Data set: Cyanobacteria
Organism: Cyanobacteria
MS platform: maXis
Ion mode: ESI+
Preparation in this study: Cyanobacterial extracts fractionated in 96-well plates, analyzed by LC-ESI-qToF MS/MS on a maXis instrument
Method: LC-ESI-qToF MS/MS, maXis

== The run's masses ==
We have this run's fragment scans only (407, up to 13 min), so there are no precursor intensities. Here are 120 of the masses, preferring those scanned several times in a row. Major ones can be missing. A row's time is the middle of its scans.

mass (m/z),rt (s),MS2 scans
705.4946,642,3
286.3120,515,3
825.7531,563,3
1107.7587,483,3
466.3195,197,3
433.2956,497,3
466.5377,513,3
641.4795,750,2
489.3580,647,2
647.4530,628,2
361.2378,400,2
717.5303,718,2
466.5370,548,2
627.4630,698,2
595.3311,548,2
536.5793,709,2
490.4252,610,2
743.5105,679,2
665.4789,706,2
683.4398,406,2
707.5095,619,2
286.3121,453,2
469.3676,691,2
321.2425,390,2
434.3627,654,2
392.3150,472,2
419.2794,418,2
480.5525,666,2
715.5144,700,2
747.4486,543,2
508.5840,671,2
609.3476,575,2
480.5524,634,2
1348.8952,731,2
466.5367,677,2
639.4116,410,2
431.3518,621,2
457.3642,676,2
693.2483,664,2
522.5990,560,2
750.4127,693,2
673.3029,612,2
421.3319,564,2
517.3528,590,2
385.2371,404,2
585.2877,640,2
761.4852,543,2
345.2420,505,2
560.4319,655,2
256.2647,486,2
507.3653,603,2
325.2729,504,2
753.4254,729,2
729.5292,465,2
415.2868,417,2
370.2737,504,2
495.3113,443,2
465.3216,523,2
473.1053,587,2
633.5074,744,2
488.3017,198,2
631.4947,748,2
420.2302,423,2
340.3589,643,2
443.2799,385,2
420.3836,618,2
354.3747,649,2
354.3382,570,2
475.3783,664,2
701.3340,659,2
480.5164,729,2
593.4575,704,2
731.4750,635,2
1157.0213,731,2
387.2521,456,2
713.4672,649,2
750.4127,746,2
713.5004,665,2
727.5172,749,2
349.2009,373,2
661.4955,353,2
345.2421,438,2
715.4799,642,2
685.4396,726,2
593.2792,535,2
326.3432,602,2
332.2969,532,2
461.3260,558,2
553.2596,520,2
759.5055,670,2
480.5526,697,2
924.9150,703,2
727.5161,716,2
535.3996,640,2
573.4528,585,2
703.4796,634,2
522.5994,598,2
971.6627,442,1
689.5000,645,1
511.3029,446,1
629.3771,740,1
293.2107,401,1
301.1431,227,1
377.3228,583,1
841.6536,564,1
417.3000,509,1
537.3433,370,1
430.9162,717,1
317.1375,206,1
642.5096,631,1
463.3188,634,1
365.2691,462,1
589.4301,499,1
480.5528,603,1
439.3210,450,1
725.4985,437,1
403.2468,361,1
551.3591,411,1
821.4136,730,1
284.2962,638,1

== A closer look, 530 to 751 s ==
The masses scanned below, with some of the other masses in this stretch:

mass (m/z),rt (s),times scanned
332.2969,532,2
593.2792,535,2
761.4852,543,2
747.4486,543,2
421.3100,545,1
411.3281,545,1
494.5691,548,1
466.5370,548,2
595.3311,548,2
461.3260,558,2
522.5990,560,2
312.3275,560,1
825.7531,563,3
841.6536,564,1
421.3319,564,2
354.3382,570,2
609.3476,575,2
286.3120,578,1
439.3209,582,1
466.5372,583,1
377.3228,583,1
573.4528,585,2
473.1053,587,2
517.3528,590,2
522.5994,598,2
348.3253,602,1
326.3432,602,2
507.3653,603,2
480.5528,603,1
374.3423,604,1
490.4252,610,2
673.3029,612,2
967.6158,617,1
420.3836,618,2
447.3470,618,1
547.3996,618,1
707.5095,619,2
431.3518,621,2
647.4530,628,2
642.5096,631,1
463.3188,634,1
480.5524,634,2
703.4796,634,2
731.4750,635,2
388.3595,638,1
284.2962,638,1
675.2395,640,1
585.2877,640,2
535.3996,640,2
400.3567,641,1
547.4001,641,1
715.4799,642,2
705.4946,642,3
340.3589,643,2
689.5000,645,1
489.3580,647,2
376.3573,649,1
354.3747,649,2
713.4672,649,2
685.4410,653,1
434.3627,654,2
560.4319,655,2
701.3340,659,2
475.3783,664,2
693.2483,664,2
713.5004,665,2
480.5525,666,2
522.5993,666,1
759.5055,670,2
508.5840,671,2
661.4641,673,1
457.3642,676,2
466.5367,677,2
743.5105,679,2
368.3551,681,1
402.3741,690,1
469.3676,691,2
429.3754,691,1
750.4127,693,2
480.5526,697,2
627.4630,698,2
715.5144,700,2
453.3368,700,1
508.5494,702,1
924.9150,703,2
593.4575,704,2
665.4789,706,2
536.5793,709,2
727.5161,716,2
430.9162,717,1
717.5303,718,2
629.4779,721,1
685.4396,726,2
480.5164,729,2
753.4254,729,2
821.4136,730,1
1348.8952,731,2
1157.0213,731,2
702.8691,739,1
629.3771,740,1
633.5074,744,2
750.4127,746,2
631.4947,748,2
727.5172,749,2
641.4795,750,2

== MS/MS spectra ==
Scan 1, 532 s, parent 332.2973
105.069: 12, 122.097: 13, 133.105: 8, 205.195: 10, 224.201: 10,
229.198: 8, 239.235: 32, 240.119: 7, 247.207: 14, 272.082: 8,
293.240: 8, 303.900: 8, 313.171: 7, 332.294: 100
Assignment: Tentative composition C22H38NO+. This scan alone may not settle the call.

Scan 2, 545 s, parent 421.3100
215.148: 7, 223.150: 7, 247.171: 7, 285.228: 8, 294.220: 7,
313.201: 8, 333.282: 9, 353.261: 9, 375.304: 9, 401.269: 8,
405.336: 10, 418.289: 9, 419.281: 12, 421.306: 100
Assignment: Tentative composition C27H42NaO2+. Another ion of the same compound would help confirm this.

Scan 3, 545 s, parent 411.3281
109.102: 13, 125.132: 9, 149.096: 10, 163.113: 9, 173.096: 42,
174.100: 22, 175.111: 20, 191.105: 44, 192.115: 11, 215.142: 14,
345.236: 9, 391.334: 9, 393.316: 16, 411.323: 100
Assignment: Tentative composition C28H43O2+. (p = 0.86).
Peaks: 109.102 C8H13+; 125.132 C9H17+; 149.096 C10H13O+; 163.113 C11H15O+; 173.096 C12H13O+; 175.111 C12H15O+; 191.105 C12H15O2+; 215.142 C15H19O+; 393.316 C28H41O+ (H2O lost); 411.323 C28H43O2+ (precursor)

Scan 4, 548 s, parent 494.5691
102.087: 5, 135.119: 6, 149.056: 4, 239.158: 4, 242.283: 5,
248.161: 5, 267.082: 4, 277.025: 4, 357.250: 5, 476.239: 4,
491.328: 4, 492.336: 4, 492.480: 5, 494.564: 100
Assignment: Tentative composition C34H72N+. This scan alone may not settle the call.

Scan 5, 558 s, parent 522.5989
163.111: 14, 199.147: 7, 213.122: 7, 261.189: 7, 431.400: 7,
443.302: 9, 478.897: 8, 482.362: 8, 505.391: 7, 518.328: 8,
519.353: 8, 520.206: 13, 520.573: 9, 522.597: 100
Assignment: Tentative composition C36H76N+. This scan alone may not settle the call.

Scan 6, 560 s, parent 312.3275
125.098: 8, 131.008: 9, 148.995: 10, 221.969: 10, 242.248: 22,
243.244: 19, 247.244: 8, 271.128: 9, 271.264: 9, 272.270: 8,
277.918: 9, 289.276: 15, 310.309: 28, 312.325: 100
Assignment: Tentative composition C20H42NO+. This scan alone may not settle the call.

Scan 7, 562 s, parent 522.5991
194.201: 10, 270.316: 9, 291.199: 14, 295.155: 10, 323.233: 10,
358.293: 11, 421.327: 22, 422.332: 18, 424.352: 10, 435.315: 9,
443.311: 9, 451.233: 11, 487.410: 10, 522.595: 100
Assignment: Tentative composition C36H76N+. This scan alone may not settle the call.

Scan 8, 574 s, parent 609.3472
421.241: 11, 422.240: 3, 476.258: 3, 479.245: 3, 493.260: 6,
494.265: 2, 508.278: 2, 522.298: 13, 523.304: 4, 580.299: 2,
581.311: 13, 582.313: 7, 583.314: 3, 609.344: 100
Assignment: Tentative composition C37H45N4O4+. (p = 0.65).
Peaks: 422.240 C25H32N3O3+; 508.278 C36H34N3+; 522.298 C35H40NO3+ (C2H5N3O lost); 523.304 C33H39N4O2+ (C4H6O2 lost); 581.311 C35H41N4O4+ (C2H4 lost); 609.344 C37H45N4O4+ (precursor)
Possible structures for C37H44N4O4 [M+H]+ (probability): CCOC(=O)CCC1=C(C)c2cc3[nH]c(cc4[nH]c(cc5nc(cc1n2)C(CCC(=O)OCC)=C5C)c(C)c4CC)c(C)c3C (in silico) 0.07; CCOC(=O)CCC1=C(C)C2=NC1=CC1=NC(=CC3=NC(=CC4=NC(=C2)C(CC)=C4C)C=C3C)C(C)(C)C1CCC(=O)OCC (in silico) 0.04; CCOC(=O)CCC1=C(CCC(=O)OCC)c2cc3[nH]c(cc4cc(C)c(cc5nc(cc1n2)C(CC)=C5C)[nH]4)c(C)c3CC 0.04; none of these 0.85

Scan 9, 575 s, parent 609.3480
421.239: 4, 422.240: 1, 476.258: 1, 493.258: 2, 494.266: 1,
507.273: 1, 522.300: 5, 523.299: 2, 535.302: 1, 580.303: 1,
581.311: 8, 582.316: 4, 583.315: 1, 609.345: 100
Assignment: Tentative composition C37H45N4O4+. (p = 0.65).
Peaks: 494.266 C33H36NO3+; 507.273 C32H35N4O2+; 522.300 C35H40NO3+ (C2H5N3O lost); 523.299 C34H39N2O3+ (C3H6N2O lost); 535.302 C34H39N4O2+ (C3H6O2 lost); 581.311 C35H41N4O4+ (C2H4 lost); 609.345 C37H45N4O4+ (precursor)
Possible structures for C37H44N4O4 [M+H]+ (probability): CCOC(=O)CCC1=C(C)c2cc3[nH]c(cc4[nH]c(cc5nc(cc1n2)C(CCC(=O)OCC)=C5C)c(C)c4CC)c(C)c3C (in silico) 0.07; CCOC(=O)CCC1=C(C)C2=NC1=CC1=NC(=CC3=NC(=CC4=NC(=C2)C(CC)=C4C)C=C3C)C(C)(C)C1CCC(=O)OCC (in silico) 0.04; CCOC(=O)CCC1=C(CCC(=O)OCC)c2cc3[nH]c(cc4cc(C)c(cc5nc(cc1n2)C(CC)=C5C)[nH]4)c(C)c3CC 0.04; none of these 0.85

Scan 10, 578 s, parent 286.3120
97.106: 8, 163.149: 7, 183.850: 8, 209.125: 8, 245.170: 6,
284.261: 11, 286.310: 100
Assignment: Tentative composition C18H40NO+. This scan alone may not settle the call.

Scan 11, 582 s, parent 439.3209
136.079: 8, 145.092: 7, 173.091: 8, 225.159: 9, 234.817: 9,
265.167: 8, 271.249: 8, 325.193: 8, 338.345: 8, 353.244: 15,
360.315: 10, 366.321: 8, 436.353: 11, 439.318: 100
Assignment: The ion is C27H44NaO3+. Another ion of the same compound would help confirm this.

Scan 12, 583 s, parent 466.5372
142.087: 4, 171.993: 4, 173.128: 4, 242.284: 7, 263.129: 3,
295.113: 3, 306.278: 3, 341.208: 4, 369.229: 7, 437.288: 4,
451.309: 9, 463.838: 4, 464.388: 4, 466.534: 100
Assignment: Tentative composition C32H68N+. This scan alone may not settle the call.

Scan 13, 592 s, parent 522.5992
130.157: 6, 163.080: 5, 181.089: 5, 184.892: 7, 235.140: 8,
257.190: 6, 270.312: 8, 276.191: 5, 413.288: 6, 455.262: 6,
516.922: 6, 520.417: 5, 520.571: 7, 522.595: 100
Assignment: Tentative composition C36H76N+. This scan alone may not settle the call.

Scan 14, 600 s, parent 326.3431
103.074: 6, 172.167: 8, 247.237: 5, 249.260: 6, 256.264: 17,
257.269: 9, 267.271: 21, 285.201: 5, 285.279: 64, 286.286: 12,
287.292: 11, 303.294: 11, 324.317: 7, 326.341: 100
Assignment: The ion is C21H44NO+. This scan alone may not settle the call.

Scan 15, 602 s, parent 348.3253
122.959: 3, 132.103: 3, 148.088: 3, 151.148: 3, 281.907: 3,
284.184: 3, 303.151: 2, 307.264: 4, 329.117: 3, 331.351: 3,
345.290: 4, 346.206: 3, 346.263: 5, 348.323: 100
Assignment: Tentative composition C21H43NNaO+. Another ion of the same compound would help confirm this.

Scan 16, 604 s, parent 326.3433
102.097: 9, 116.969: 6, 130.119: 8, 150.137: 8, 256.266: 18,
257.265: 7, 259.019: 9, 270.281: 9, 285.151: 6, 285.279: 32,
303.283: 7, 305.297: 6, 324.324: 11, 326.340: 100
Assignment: The ion is C21H44NO+. This scan alone may not settle the call.

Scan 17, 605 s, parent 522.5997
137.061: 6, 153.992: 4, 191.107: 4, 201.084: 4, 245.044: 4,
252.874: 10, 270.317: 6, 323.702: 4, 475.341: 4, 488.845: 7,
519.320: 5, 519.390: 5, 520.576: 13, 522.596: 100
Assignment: Tentative composition C36H76N+. This scan alone may not settle the call.

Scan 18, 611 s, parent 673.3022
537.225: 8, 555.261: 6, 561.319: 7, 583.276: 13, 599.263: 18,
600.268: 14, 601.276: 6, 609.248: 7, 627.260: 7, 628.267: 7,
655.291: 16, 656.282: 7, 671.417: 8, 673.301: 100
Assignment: Likely formula C38H42N4O6 ([M+Na]+, ion C38H42N4NaO6+). This scan alone may not settle the call. (p = 0.80).
Peaks: 600.268 C37H39NNaO5+ (CH3N3O lost); 627.260 C36H36N4NaO5+ (C2H6O lost); 655.291 C38H40N4NaO5+ (H2O lost); 673.301 C38H42N4NaO6+ (precursor)

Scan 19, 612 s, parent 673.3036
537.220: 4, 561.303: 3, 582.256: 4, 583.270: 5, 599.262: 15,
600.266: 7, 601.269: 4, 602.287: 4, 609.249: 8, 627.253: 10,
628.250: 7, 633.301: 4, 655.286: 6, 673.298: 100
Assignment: Likely formula C38H42N4O6 ([M+Na]+, ion C38H42N4NaO6+). This scan alone may not settle the call. (p = 0.82).
Peaks: 602.287 C37H41NNaO5+ (CHN3O lost); 627.253 C36H36N4NaO5+ (C2H6O lost); 655.286 C38H40N4NaO5+ (H2O lost); 673.298 C38H42N4NaO6+ (precursor)

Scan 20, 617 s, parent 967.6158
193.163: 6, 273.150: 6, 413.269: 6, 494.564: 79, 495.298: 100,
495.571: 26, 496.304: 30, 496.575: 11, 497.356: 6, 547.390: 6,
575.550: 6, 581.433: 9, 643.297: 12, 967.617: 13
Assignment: Likely formula C29H45O3P ([2M+Na]+, ion C58H90NaO6P2+). Another ion of the same compound would help confirm this. (p = 0.71)

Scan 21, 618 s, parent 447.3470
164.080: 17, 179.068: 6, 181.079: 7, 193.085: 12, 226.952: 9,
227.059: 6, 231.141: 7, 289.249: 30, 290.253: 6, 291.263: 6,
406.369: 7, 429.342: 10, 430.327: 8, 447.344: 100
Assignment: Tentative composition C28H47O4+. The call may need more than this one scan.

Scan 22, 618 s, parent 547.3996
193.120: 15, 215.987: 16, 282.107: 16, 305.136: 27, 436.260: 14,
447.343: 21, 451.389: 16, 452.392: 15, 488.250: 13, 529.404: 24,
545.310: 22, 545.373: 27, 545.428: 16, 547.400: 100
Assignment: Tentative composition C33H55O6+. This scan alone may not settle the call.

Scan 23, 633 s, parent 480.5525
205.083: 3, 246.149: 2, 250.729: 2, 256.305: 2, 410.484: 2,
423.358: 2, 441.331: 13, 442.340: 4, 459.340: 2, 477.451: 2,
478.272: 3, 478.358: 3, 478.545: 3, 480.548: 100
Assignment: Tentative composition C33H70N+. This scan alone may not settle the call.

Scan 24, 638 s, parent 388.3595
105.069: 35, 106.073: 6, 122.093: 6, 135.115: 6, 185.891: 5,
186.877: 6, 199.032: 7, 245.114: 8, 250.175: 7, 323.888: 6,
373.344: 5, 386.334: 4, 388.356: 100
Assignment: Tentative composition C26H46NO+.

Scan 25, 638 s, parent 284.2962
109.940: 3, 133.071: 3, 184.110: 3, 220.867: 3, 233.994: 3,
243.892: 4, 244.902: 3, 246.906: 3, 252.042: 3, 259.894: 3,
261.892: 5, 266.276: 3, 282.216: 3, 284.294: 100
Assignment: Tentative composition C18H38NO+. This scan alone may not settle the call.

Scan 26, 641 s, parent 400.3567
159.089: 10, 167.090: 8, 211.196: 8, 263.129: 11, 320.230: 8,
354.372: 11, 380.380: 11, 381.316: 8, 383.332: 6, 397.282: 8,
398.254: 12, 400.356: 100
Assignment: Tentative composition C27H46NO+. This scan alone may not settle the call.

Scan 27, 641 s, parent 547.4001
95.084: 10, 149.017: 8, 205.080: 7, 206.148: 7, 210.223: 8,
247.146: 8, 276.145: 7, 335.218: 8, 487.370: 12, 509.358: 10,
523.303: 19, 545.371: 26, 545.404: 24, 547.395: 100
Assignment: Tentative composition C33H55O6+. This scan alone may not settle the call.

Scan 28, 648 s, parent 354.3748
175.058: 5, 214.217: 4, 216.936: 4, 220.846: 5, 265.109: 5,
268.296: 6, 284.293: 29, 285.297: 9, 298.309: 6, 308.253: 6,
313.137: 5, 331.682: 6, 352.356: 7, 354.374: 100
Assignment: Tentative composition C23H48NO+.

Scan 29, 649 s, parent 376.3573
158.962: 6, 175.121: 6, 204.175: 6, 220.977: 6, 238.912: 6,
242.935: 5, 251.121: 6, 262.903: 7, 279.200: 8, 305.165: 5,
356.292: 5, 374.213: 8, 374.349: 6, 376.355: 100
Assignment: Tentative composition C23H47NNaO+. Another ion of the same compound would help confirm this.

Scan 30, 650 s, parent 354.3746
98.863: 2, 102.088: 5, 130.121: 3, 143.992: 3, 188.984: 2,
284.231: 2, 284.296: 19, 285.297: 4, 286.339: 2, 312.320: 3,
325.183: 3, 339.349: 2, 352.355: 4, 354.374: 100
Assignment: Likely amylamine-C18:0, CCCCCCCCCCCCCCCCCC(=O)NCCCCC or a close isomer (C23H47NO, [M+H]+).

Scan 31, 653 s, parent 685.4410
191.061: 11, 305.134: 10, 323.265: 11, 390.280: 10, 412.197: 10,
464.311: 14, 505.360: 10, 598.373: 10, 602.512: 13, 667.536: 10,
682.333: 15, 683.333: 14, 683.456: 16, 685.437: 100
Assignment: Tentative composition C42H63NaO4P+. Another ion of the same compound would help confirm this.

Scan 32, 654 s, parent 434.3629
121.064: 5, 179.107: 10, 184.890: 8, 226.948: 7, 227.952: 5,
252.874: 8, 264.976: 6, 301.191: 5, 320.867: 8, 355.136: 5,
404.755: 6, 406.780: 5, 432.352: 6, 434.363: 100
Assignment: Tentative composition C27H48NO3+.

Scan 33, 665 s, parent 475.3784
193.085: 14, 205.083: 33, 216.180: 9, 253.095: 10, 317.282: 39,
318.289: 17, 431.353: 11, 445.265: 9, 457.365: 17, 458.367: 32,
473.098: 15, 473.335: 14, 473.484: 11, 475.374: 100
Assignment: Tentative composition C30H51O4+.

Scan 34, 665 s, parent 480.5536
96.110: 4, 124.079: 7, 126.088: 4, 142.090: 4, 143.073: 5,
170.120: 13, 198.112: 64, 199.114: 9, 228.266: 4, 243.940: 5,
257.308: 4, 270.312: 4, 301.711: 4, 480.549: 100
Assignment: Tentative composition C33H70N+. This scan alone may not settle the call.

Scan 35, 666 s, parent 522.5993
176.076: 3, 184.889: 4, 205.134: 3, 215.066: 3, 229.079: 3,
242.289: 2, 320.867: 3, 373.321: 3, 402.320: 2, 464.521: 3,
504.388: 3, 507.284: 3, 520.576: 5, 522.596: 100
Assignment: Tentative composition C36H76N+. This scan alone may not settle the call.

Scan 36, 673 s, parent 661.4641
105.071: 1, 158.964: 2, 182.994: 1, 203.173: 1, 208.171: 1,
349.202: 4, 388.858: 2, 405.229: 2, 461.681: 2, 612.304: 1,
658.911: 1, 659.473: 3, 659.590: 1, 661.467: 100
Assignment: Tentative composition C37H66NaO8+.

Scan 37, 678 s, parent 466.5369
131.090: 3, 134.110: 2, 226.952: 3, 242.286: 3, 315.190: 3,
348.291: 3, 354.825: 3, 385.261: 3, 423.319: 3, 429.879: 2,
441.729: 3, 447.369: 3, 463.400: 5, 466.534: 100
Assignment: Tentative composition C32H68N+. This scan alone may not settle the call.

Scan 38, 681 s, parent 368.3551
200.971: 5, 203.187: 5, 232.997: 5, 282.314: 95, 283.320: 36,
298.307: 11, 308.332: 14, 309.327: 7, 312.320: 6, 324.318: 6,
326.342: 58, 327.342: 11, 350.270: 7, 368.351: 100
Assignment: Tentative composition C23H46NO2+. (p = 0.78).
Peaks: 282.314 C19H40N+ (C4H6O2 lost); 298.307 C19H40NO+ (C4H6O lost); 308.332 C21H42N+ (C2H4O2 lost); 326.342 C21H44NO+ (C2H2O lost); 368.351 C23H46NO2+ (precursor)

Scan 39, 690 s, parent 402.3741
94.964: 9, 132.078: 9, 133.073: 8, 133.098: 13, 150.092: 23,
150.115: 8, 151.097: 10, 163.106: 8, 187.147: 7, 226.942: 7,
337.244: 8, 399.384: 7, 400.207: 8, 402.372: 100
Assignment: Tentative composition C27H48NO+. This scan alone may not settle the call.

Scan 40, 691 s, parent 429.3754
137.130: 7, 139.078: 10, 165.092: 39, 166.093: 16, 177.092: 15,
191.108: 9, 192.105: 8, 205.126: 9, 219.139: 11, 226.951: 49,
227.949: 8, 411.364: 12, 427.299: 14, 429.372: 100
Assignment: Tentative composition C29H49O2+. This scan alone may not settle the call.

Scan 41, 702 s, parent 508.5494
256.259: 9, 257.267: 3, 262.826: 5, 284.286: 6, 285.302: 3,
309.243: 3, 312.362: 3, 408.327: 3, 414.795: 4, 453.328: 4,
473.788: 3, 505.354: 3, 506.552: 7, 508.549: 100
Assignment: Tentative composition C34H70NO+. This scan alone may not settle the call.

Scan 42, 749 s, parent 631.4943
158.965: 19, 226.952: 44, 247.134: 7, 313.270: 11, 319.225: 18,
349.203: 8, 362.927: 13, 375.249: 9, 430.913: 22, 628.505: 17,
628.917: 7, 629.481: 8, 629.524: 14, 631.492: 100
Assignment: Tentative composition C39H67O6+.

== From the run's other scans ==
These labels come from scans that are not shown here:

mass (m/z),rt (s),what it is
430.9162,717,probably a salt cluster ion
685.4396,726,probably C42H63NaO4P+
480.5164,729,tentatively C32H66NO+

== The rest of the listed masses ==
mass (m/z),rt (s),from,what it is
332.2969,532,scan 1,tentatively C22H38NO+
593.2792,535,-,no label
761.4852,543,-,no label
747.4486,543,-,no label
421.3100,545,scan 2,tentatively C27H42NaO2+
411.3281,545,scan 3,tentatively C28H43O2+
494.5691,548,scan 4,tentatively C34H72N+
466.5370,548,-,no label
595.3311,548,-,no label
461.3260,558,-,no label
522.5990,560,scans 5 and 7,tentatively C36H76N+
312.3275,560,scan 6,tentatively C20H42NO+
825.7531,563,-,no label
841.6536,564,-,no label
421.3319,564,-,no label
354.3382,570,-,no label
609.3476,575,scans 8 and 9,tentatively C37H45N4O4+
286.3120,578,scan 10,tentatively C18H40NO+
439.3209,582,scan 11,probably C27H44NaO3+
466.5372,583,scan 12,tentatively C32H68N+
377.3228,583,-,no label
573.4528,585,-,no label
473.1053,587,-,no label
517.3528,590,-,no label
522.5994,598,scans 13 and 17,tentatively C36H76N+
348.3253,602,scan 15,tentatively C21H43NNaO+
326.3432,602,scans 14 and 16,probably C21H44NO+
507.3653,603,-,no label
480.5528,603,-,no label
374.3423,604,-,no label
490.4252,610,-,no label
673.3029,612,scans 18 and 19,probably C38H42N4O6 [M+Na]+
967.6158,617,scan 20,probably C29H45O3P [2M+Na]+
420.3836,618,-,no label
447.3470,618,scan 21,tentatively C28H47O4+
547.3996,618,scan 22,tentatively C33H55O6+
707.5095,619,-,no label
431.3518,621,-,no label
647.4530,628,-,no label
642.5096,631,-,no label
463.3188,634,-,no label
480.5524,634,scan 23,tentatively C33H70N+
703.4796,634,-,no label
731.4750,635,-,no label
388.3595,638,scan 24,tentatively C26H46NO+
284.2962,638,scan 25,tentatively C18H38NO+
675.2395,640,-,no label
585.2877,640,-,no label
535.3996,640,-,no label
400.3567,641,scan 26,tentatively C27H46NO+
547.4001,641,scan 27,tentatively C33H55O6+
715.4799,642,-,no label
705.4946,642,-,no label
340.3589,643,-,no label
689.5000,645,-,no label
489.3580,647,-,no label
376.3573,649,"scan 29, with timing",probably [M+Na]+ of the molecule that gives 354.3747 (likely amylamine-C18:0 or an isomer)
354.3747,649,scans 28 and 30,"likely amylamine-C18:0 or an isomer, C23H47NO [M+H]+"
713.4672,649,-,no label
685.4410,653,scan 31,tentatively C42H63NaO4P+
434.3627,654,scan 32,tentatively C27H48NO3+
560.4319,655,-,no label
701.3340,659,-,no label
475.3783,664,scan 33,tentatively C30H51O4+
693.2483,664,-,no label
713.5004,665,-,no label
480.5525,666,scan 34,tentatively C33H70N+
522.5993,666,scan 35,tentatively C36H76N+
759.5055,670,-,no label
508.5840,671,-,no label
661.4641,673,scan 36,tentatively C37H66NaO8+
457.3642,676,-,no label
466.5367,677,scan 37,tentatively C32H68N+
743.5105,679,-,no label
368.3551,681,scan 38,tentatively C23H46NO2+
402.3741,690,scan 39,tentatively C27H48NO+
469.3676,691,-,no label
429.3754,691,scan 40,tentatively C29H49O2+
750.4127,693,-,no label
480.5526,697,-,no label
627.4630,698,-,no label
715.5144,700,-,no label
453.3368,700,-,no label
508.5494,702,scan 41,tentatively C34H70NO+
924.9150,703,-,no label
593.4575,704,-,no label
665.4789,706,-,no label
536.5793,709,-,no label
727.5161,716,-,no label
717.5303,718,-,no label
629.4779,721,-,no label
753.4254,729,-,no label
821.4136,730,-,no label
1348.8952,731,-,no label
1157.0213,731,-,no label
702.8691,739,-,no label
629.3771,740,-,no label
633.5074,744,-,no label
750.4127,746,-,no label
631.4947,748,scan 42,tentatively C39H67O6+
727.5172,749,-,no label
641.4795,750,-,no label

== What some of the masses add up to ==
- At 649 s, 2 masses probably come from one molecule, likely amylamine-C18:0 or an isomer (C23H47NO): 354.3747 [M+H]+ and 376.3573 [M+Na]+.